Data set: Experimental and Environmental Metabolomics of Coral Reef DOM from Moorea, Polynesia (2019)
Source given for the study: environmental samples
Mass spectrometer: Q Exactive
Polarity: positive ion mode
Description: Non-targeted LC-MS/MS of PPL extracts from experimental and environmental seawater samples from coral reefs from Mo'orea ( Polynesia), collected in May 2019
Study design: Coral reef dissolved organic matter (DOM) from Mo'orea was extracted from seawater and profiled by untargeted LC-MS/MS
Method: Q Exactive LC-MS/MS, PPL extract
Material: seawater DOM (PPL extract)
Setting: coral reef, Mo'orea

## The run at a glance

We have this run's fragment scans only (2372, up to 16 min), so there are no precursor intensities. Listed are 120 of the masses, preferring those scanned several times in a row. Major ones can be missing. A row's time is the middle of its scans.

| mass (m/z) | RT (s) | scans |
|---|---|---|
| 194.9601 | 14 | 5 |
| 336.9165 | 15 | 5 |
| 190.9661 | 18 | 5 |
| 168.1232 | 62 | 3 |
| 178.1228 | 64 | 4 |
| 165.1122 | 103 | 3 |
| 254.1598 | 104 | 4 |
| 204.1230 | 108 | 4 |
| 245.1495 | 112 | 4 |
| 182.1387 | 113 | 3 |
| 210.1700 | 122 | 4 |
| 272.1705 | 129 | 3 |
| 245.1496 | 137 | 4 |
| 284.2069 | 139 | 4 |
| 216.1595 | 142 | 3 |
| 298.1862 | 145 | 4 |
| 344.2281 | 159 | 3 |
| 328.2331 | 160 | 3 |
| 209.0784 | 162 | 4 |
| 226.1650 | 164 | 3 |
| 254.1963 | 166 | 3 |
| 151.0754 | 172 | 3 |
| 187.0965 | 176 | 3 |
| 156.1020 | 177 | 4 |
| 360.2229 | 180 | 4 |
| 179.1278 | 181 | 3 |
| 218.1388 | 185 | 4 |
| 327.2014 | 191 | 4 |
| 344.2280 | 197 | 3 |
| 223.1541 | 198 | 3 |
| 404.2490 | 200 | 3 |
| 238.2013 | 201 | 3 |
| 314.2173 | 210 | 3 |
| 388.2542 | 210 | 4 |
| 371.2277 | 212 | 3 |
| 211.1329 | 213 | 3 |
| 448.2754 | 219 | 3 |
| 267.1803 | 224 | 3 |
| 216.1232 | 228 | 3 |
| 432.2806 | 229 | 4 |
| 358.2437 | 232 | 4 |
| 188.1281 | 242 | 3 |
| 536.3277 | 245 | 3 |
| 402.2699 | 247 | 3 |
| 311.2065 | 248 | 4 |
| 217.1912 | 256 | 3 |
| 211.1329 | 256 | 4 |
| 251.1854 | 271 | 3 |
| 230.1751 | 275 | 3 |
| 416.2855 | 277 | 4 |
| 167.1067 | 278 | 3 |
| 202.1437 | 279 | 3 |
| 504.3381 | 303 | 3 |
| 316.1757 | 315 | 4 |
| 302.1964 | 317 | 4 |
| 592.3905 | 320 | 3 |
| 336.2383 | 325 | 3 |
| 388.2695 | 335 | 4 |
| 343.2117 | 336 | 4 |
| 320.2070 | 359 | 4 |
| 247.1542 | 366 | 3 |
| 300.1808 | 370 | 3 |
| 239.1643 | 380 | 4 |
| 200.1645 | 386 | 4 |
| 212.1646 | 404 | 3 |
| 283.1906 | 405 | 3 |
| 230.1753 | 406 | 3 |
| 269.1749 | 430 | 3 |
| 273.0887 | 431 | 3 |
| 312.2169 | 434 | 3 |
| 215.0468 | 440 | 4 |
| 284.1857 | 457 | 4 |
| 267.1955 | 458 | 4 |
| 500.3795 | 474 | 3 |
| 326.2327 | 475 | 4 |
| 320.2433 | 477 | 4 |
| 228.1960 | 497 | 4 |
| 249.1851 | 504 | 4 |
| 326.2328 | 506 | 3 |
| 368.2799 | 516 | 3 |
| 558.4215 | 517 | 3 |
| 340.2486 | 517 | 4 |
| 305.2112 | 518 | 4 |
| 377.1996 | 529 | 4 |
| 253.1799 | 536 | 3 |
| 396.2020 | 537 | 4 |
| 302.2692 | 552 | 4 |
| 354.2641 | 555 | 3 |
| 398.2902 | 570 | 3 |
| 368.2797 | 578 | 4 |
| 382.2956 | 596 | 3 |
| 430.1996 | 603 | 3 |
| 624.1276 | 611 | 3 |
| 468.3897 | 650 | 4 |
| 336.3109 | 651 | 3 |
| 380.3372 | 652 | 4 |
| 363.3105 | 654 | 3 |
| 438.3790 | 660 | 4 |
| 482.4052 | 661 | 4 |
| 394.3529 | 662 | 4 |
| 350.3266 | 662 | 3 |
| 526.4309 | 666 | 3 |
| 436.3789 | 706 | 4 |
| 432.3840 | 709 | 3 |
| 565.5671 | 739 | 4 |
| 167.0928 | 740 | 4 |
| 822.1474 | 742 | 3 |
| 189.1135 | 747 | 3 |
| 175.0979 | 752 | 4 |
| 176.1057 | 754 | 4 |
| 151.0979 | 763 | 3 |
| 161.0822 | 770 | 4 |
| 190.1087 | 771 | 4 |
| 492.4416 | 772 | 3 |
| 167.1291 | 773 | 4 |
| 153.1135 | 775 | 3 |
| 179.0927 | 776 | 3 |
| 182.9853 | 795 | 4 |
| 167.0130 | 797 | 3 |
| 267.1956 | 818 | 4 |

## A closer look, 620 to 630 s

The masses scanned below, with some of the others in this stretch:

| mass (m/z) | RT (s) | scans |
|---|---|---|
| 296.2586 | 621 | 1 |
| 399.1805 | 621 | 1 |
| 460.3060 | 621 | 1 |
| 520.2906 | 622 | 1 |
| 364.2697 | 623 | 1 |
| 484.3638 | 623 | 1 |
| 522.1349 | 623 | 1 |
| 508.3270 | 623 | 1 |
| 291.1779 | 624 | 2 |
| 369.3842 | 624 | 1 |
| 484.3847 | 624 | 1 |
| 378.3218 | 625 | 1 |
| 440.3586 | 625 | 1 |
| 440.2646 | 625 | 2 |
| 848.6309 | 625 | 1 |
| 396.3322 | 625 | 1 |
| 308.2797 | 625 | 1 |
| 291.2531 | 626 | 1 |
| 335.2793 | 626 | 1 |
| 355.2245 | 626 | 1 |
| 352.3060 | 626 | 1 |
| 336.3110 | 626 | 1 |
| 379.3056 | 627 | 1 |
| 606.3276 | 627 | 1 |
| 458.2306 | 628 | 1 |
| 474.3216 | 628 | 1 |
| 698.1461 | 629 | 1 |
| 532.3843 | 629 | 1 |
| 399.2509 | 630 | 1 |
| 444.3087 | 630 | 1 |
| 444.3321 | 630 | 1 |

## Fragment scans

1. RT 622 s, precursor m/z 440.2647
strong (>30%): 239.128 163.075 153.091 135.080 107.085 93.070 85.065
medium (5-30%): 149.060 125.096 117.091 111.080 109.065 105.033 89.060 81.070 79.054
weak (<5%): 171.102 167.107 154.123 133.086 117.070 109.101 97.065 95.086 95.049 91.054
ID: C23H38NO7+; most likely C23H34O7 as [M+NH4]+. No structure assigned.
Peak assignments: m/z 79.054 C6H7+; m/z 81.070 C6H9+; m/z 85.065 C5H9O+; m/z 89.060 C4H9O2+; m/z 91.054 C7H7+; m/z 93.070 C7H9+; m/z 95.086 C7H11+; m/z 105.033 C7H5O+; m/z 107.085 C8H11+; m/z 109.065 C7H9O+; m/z 111.080 C7H11O+; m/z 117.070 C9H9+; m/z 117.091 C6H13O2+; m/z 125.096 C8H13O+; m/z 135.080 C9H11O+; m/z 149.060 C9H9O2+; m/z 153.091 C9H13O2+; m/z 154.123 C9H16NO+; m/z 163.075 C10H11O2+; m/z 171.102 C9H15O3+; m/z 239.128 C13H19O4+

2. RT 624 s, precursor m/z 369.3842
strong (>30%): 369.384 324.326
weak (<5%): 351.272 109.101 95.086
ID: Likely Stearamidopropyl dimethylamine, CCCCCCCCCCCCCCCCCC(=O)NCCCN(C)C or a close isomer (C23H48N2O, [M+H]+).
Peak assignments: m/z 324.326 C21H42NO+ loss of C2H7N; m/z 369.384 precursor

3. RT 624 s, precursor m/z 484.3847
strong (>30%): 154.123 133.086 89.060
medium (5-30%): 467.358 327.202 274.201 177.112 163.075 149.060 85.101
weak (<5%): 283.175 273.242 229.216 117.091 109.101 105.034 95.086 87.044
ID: The ion is C24H54NO8+. Likely class: Organooxygen compounds.
Peak assignments: m/z 85.101 C6H13+; m/z 89.060 C4H9O2+; m/z 117.091 C6H13O2+; m/z 133.086 C6H13O3+; m/z 149.060 C9H9O2+; m/z 154.123 C9H16NO+; m/z 163.075 C10H11O2+; m/z 177.112 C8H17O4+; m/z 229.216 C14H29O2+; m/z 327.202 C14H31O8+; m/z 467.358 C24H51O8+ loss of NH3

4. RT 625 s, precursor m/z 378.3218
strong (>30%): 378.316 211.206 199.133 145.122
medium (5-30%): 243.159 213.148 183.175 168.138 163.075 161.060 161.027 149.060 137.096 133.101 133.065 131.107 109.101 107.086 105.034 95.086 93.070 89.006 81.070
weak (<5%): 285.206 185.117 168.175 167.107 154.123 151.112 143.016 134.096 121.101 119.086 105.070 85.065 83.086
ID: Low-mass fragments fit 168.175 C11H22N+, 168.138 C10H18NO+, 154.123 C9H16NO+, 151.112 C10H15O+, 145.122 C8H17O2+, 137.096 C9H13O+, 134.096 C9H12N+, 133.101 C10H13+, 131.107 C7H15O2+, 121.101 C9H13+, 119.086 C9H11+, 109.101 C8H13+, 107.086 C8H11+, 105.070 C8H9+, 95.086 C7H11+, 93.070 C7H9+, 85.065 C5H9O+, 83.086 C6H11+, 81.070 C6H9+. Candidate ion formulas, none certain: C20H44NO5+, score 0.44.

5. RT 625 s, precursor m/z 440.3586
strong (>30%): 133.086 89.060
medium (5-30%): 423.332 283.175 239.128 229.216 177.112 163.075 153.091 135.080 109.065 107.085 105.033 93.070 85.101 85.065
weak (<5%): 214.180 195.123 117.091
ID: C22H50NO7+; most likely C22H46O7 as [M+NH4]+. No structure assigned.
Candidates for C22H46O7 [M+NH4]+, with the chance of each: CCCCCCCCCCOCCOCCOCCOCCOCCOCCO: 0.45; CC(C)CCCCCCCOCCOCCOCCOCCOCCOCCO: 0.06; not listed: 0.49
Peak assignments: m/z 85.065 C5H9O+; m/z 85.101 C6H13+; m/z 89.060 C4H9O2+; m/z 93.070 C7H9+; m/z 105.033 C7H5O+; m/z 107.085 C8H11+; m/z 109.065 C7H9O+; m/z 133.086 C6H13O3+; m/z 135.080 C9H11O+; m/z 153.091 C9H13O2+; m/z 163.075 C10H11O2+; m/z 177.112 C8H17O4+; m/z 214.180 C12H24NO2+; m/z 229.216 C14H29O2+; m/z 283.175 C12H27O7+; m/z 423.332 C22H47O7+ loss of NH3

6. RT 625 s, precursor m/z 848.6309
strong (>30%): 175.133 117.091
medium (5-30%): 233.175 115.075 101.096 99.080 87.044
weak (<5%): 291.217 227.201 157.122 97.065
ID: [M+NH4]+ of C42H86O15, probably CC(O)COC(C)COC(C)COC(C)COC(C)COC(C)COC(C)COC(C)COC(C)COC(C)COC(C)COC(C)COC(C)COC(C)CO. Likely class: Organooxygen compounds.
Candidates for C42H86O15 [M+NH4]+, with the chance of each: CC(O)COC(C)COC(C)COC(C)COC(C)COC(C)COC(C)COC(C)COC(C)COC(C)COC(C)COC(C)COC(C)COC(C)CO: 0.78; not listed: 0.22
Peak assignments: m/z 87.044 C4H7O2+; m/z 97.065 C6H9O+; m/z 99.080 C6H11O+; m/z 101.096 C6H13O+; m/z 115.075 C6H11O2+; m/z 117.091 C6H13O2+; m/z 157.122 C9H17O2+; m/z 175.133 C9H19O3+; m/z 233.175 C12H25O4+

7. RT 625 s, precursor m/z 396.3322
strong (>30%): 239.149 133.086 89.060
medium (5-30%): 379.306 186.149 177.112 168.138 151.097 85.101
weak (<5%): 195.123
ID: Tentatively 2-[2-[2-[2-(2-decoxyethoxy)ethoxy]ethoxy]ethoxy]ethanol, CCCCCCCCCCOCCOCCOCCOCCOCCO or a related isomer (C20H42O6, [M+NH4]+).
Peak assignments: m/z 85.101 C6H13+; m/z 89.060 C4H9O2+; m/z 133.086 C6H13O3+; m/z 151.097 C6H15O4+; m/z 168.138 C10H18NO+; m/z 177.112 C8H17O4+; m/z 186.149 C10H20NO2+; m/z 195.123 C8H19O5+; m/z 239.149 C10H23O6+; m/z 379.306 C20H43O6+ loss of NH3

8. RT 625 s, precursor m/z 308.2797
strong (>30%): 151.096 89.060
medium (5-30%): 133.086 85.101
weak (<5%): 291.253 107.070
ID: Tentatively 2-[2-(2-decoxyethoxy)ethoxy]ethanol, CCCCCCCCCCOCCOCCOCCO or a related isomer (C16H34O4, [M+NH4]+).
Peak assignments: m/z 85.101 C6H13+; m/z 107.070 C4H11O3+; m/z 151.096 C6H15O4+; m/z 291.253 C16H35O4+ loss of NH3

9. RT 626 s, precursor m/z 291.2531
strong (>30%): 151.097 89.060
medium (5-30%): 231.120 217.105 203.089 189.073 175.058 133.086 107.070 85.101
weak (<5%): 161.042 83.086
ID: Appears at about the same time as scan 8, and together they fit one molecule, C16H34O4, as [M+NH4]+ there and [M+H]+ here. Tentatively 2-[2-(2-decoxyethoxy)ethoxy]ethanol, CCCCCCCCCCOCCOCCOCCO or a related isomer (C16H34O4, [M+H]+).
Peak assignments: m/z 85.101 C6H13+; m/z 107.070 C4H11O3+; m/z 151.097 C6H15O4+

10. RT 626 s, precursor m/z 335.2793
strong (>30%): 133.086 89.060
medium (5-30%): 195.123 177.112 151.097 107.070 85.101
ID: The ion is C18H39O5+. Likely class: Organooxygen compounds.
Peak assignments: m/z 85.101 C6H13+; m/z 107.070 C4H11O3+; m/z 151.097 C6H15O4+; m/z 195.123 C8H19O5+

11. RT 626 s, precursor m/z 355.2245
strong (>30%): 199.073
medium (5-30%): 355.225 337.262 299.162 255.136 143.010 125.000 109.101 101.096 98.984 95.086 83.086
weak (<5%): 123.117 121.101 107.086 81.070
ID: C16H36O6P+; most likely C16H35O6P as [M+H]+. No structure assigned.
Candidates for C16H35O6P [M+H]+, with the chance of each: CCCCOCCOP(=O)(OCCCC)OCCOCCCC (in silico): 0.22; not listed: 0.78
Peak assignments: m/z 81.070 C6H9+; m/z 83.086 C6H11+; m/z 95.086 C7H11+; m/z 98.984 H4O4P+; m/z 101.096 C6H13O+; m/z 109.101 C8H13+; m/z 125.000 C2H6O4P+; m/z 143.010 C2H8O5P+; m/z 199.073 C6H16O5P+; m/z 255.136 C10H24O5P+; m/z 299.162 C12H28O6P+ loss of C4H8; m/z 355.225 precursor

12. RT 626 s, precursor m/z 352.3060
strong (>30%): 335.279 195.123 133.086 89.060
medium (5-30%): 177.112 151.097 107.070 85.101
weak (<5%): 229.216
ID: C18H42NO5+; most likely C18H38O5 as [M+NH4]+. No structure assigned.
Candidates for C18H38O5 [M+NH4]+, with the chance of each: 2-[2-[2-(2-decoxyethoxy)ethoxy]ethoxy]ethanol, CCCCCCCCCCOCCOCCOCCOCCO: 0.37; 2-[2-[2-[2-(8-methylnonoxy)ethoxy]ethoxy]ethoxy]ethanol, CC(C)CCCCCCCOCCOCCOCCOCCO: 0.05; not listed: 0.58
Peak assignments: m/z 85.101 C6H13+; m/z 107.070 C4H11O3+; m/z 151.097 C6H15O4+; m/z 195.123 C8H19O5+; m/z 335.279 C18H39O5+ loss of NH3

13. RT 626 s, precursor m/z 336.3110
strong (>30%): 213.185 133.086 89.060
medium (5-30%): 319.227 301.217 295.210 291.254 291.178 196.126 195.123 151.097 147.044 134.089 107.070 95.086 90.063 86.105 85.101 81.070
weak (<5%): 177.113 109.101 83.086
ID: Likely Triethylene Glycol Monododecyl Ether, CCCCCCCCCCCCOCCOCCOCCO or a close isomer (C18H38O4, [M+NH4]+).
Candidates for C18H38O4 [M+NH4]+, with the chance of each: Triethylene Glycol Monododecyl Ether, CCCCCCCCCCCCOCCOCCOCCO: 0.43; not listed: 0.57
Peak assignments: m/z 81.070 C6H9+; m/z 83.086 C6H11+; m/z 85.101 C6H13+; m/z 95.086 C7H11+; m/z 107.070 C4H11O3+; m/z 109.101 C8H13+; m/z 151.097 C6H15O4+; m/z 291.254 C16H35O4+ loss of C2H7N

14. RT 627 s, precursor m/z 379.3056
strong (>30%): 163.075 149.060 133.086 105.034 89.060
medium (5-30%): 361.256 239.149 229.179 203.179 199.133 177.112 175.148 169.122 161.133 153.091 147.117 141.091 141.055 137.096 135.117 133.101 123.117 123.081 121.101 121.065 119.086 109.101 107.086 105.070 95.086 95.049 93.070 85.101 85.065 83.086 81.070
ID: Comes out with scan 7, and the two masses fit one molecule, C20H42O6, as [M+NH4]+ there and [M+H]+ here. That would make the ion C20H43O6+.
Peak assignments: m/z 81.070 C6H9+; m/z 83.086 C6H11+; m/z 85.065 C5H9O+; m/z 85.101 C6H13+; m/z 89.060 C4H9O2+; m/z 93.070 C7H9+; m/z 95.049 C6H7O+; m/z 95.086 C7H11+; m/z 105.034 C7H5O+; m/z 105.070 C8H9+; m/z 107.086 C8H11+; m/z 109.101 C8H13+; m/z 119.086 C9H11+; m/z 121.065 C8H9O+; m/z 121.101 C9H13+; m/z 123.081 C8H11O+; m/z 123.117 C9H15+; m/z 133.086 C6H13O3+; m/z 133.101 C10H13+; m/z 135.117 C10H15+; m/z 137.096 C9H13O+; m/z 141.055 C7H9O3+; m/z 141.091 C8H13O2+; m/z 147.117 C11H15+; m/z 153.091 C9H13O2+; m/z 161.133 C12H17+; m/z 169.122 C10H17O2+; m/z 175.148 C13H19+; m/z 177.112 C8H17O4+; m/z 199.133 C11H19O3+; m/z 203.179 C15H23+; m/z 239.149 C10H23O6+

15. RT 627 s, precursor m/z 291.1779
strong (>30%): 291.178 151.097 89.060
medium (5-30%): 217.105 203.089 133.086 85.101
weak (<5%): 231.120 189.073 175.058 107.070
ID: Tentative composition C18H27OS+. This scan alone may not settle the call. Some main peaks are unassigned, so the spectrum may be mixed.

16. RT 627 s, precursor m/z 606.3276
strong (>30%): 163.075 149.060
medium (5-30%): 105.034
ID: Tentative composition C32H48NO10+.
Peak assignments: m/z 105.034 C7H5O+; m/z 149.060 C9H9O2+; m/z 163.075 C10H11O2+

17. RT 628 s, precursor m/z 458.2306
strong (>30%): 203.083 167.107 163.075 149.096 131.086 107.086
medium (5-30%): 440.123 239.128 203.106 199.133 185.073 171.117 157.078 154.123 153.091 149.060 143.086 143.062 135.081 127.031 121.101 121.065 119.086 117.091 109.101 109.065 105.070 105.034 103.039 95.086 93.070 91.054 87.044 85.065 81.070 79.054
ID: Low-mass fragments fit 171.117 C13H15+, 167.107 C10H15O2+, 154.123 C9H16NO+, 153.091 C9H13O2+, 149.096 C10H13O+, 143.086 C11H11+, 135.081 C9H11O+, 131.086 C10H11+, 121.101 C9H13+, 121.065 C8H9O+, 119.086 C9H11+, 117.091 C6H13O2+, 109.101 C8H13+, 109.065 C7H9O+, 107.086 C8H11+, 105.070 C8H9+, 103.039 C4H7O3+, 95.086 C7H11+, 93.070 C7H9+, 87.044 C4H7O2+, 85.065 C5H9O+, 81.070 C6H9+, 79.054 C6H7+. Candidate ion formulas, none certain: C22H37NO7P+, score 0.31.

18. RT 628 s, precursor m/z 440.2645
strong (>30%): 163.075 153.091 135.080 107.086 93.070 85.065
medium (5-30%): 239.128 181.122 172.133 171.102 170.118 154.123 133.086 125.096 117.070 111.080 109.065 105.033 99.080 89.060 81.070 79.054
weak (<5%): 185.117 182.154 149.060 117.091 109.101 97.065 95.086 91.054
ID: The ion is C23H38NO7+.
Peak assignments: m/z 79.054 C6H7+; m/z 81.070 C6H9+; m/z 85.065 C5H9O+; m/z 89.060 C4H9O2+; m/z 91.054 C7H7+; m/z 93.070 C7H9+; m/z 95.086 C7H11+; m/z 99.080 C6H11O+; m/z 105.033 C7H5O+; m/z 107.086 C8H11+; m/z 109.065 C7H9O+; m/z 111.080 C7H11O+; m/z 117.070 C9H9+; m/z 117.091 C6H13O2+; m/z 125.096 C8H13O+; m/z 133.086 C6H13O3+; m/z 135.080 C9H11O+; m/z 153.091 C9H13O2+; m/z 154.123 C9H16NO+; m/z 163.075 C10H11O2+; m/z 170.118 C9H16NO2+; m/z 171.102 C9H15O3+; m/z 172.133 C9H18NO2+; m/z 181.122 C11H17O2+; m/z 239.128 C13H19O4+

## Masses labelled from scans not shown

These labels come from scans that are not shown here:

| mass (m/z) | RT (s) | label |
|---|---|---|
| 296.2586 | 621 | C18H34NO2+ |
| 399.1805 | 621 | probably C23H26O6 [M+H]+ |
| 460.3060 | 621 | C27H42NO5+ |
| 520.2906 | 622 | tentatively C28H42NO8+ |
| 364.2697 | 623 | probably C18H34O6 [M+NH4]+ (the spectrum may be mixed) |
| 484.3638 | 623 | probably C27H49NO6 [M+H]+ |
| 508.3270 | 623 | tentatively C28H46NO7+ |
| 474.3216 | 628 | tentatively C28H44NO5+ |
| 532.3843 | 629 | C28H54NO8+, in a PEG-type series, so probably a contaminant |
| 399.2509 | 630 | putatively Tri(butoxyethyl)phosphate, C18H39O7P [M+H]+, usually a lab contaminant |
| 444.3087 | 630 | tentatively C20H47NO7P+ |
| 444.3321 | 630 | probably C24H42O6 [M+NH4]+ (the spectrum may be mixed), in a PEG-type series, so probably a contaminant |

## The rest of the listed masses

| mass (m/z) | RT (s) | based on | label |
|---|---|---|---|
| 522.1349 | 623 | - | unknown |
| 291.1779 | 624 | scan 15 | tentatively C18H27OS+ (the spectrum may be mixed) |
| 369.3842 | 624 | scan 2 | likely Stearamidopropyl dimethylamine or an isomer, C23H48N2O [M+H]+, usually a lab contaminant |
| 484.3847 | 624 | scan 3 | C24H54NO8+, in a PEG-type series, so probably a contaminant |
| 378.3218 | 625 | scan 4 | unknown |
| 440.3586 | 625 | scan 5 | probably C22H46O7 [M+NH4]+, in a PEG-type series, so probably a contaminant |
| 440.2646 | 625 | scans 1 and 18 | probably C23H34O7 [M+NH4]+ |
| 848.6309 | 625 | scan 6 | likely CC(O)COC(C)COC(C)COC(C)COC(C)COC(C)COC(C)COC(C)COC(C)COC(C)COC(C)COC(C)COC(C)COC(C)CO, C42H86O15 [M+NH4]+, usually a lab contaminant |
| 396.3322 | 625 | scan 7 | tentatively 2-[2-[2-[2-(2-decoxyethoxy)ethoxy]ethoxy]ethoxy]ethanol or an isomer, C20H42O6 [M+NH4]+, usually a lab contaminant |
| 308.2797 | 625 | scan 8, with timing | probably [M+NH4]+ of the molecule that gives 291.2531 (tentatively 2-[2-(2-decoxyethoxy)ethoxy]ethanol or an isomer), usually a lab contaminant |
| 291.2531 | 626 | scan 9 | tentatively 2-[2-(2-decoxyethoxy)ethoxy]ethanol or an isomer, C16H34O4 [M+H]+, usually a lab contaminant |
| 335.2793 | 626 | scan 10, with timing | probably [M+H]+ of the molecule that gives 352.3060 (C18H38O5), in a PEG-type series, so probably a contaminant |
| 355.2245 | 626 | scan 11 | probably C16H35O6P [M+H]+ |
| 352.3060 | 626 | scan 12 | probably C18H38O5 [M+NH4]+, in a PEG-type series, so probably a contaminant |
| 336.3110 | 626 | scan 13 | likely Triethylene Glycol Monododecyl Ether or an isomer, C18H38O4 [M+NH4]+, usually a lab contaminant |
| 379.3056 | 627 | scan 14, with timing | probably [M+H]+ of the molecule that gives 396.3322 (C20H42O6), usually a lab contaminant |
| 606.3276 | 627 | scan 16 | tentatively C32H48NO10+ |
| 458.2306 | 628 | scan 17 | unknown |
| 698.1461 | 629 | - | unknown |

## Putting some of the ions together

- At 625 s, 2 masses probably come from one molecule, tentatively 2-[2-[2-[2-(2-decoxyethoxy)ethoxy]ethoxy]ethoxy]ethanol or an isomer (C20H42O6), usually a lab contaminant: 396.3322 [M+NH4]+ and 379.3056 [M+H]+.
- At 626 s, 2 masses probably come from one molecule, tentatively 2-[2-(2-decoxyethoxy)ethoxy]ethanol or an isomer (C16H34O4), usually a lab contaminant: 291.2531 [M+H]+ and 308.2797 [M+NH4]+.
- At 626 s, 2 masses probably come from one molecule, C18H38O5, in a PEG-type series, so probably a contaminant: 352.3060 [M+NH4]+ and 335.2793 [M+H]+.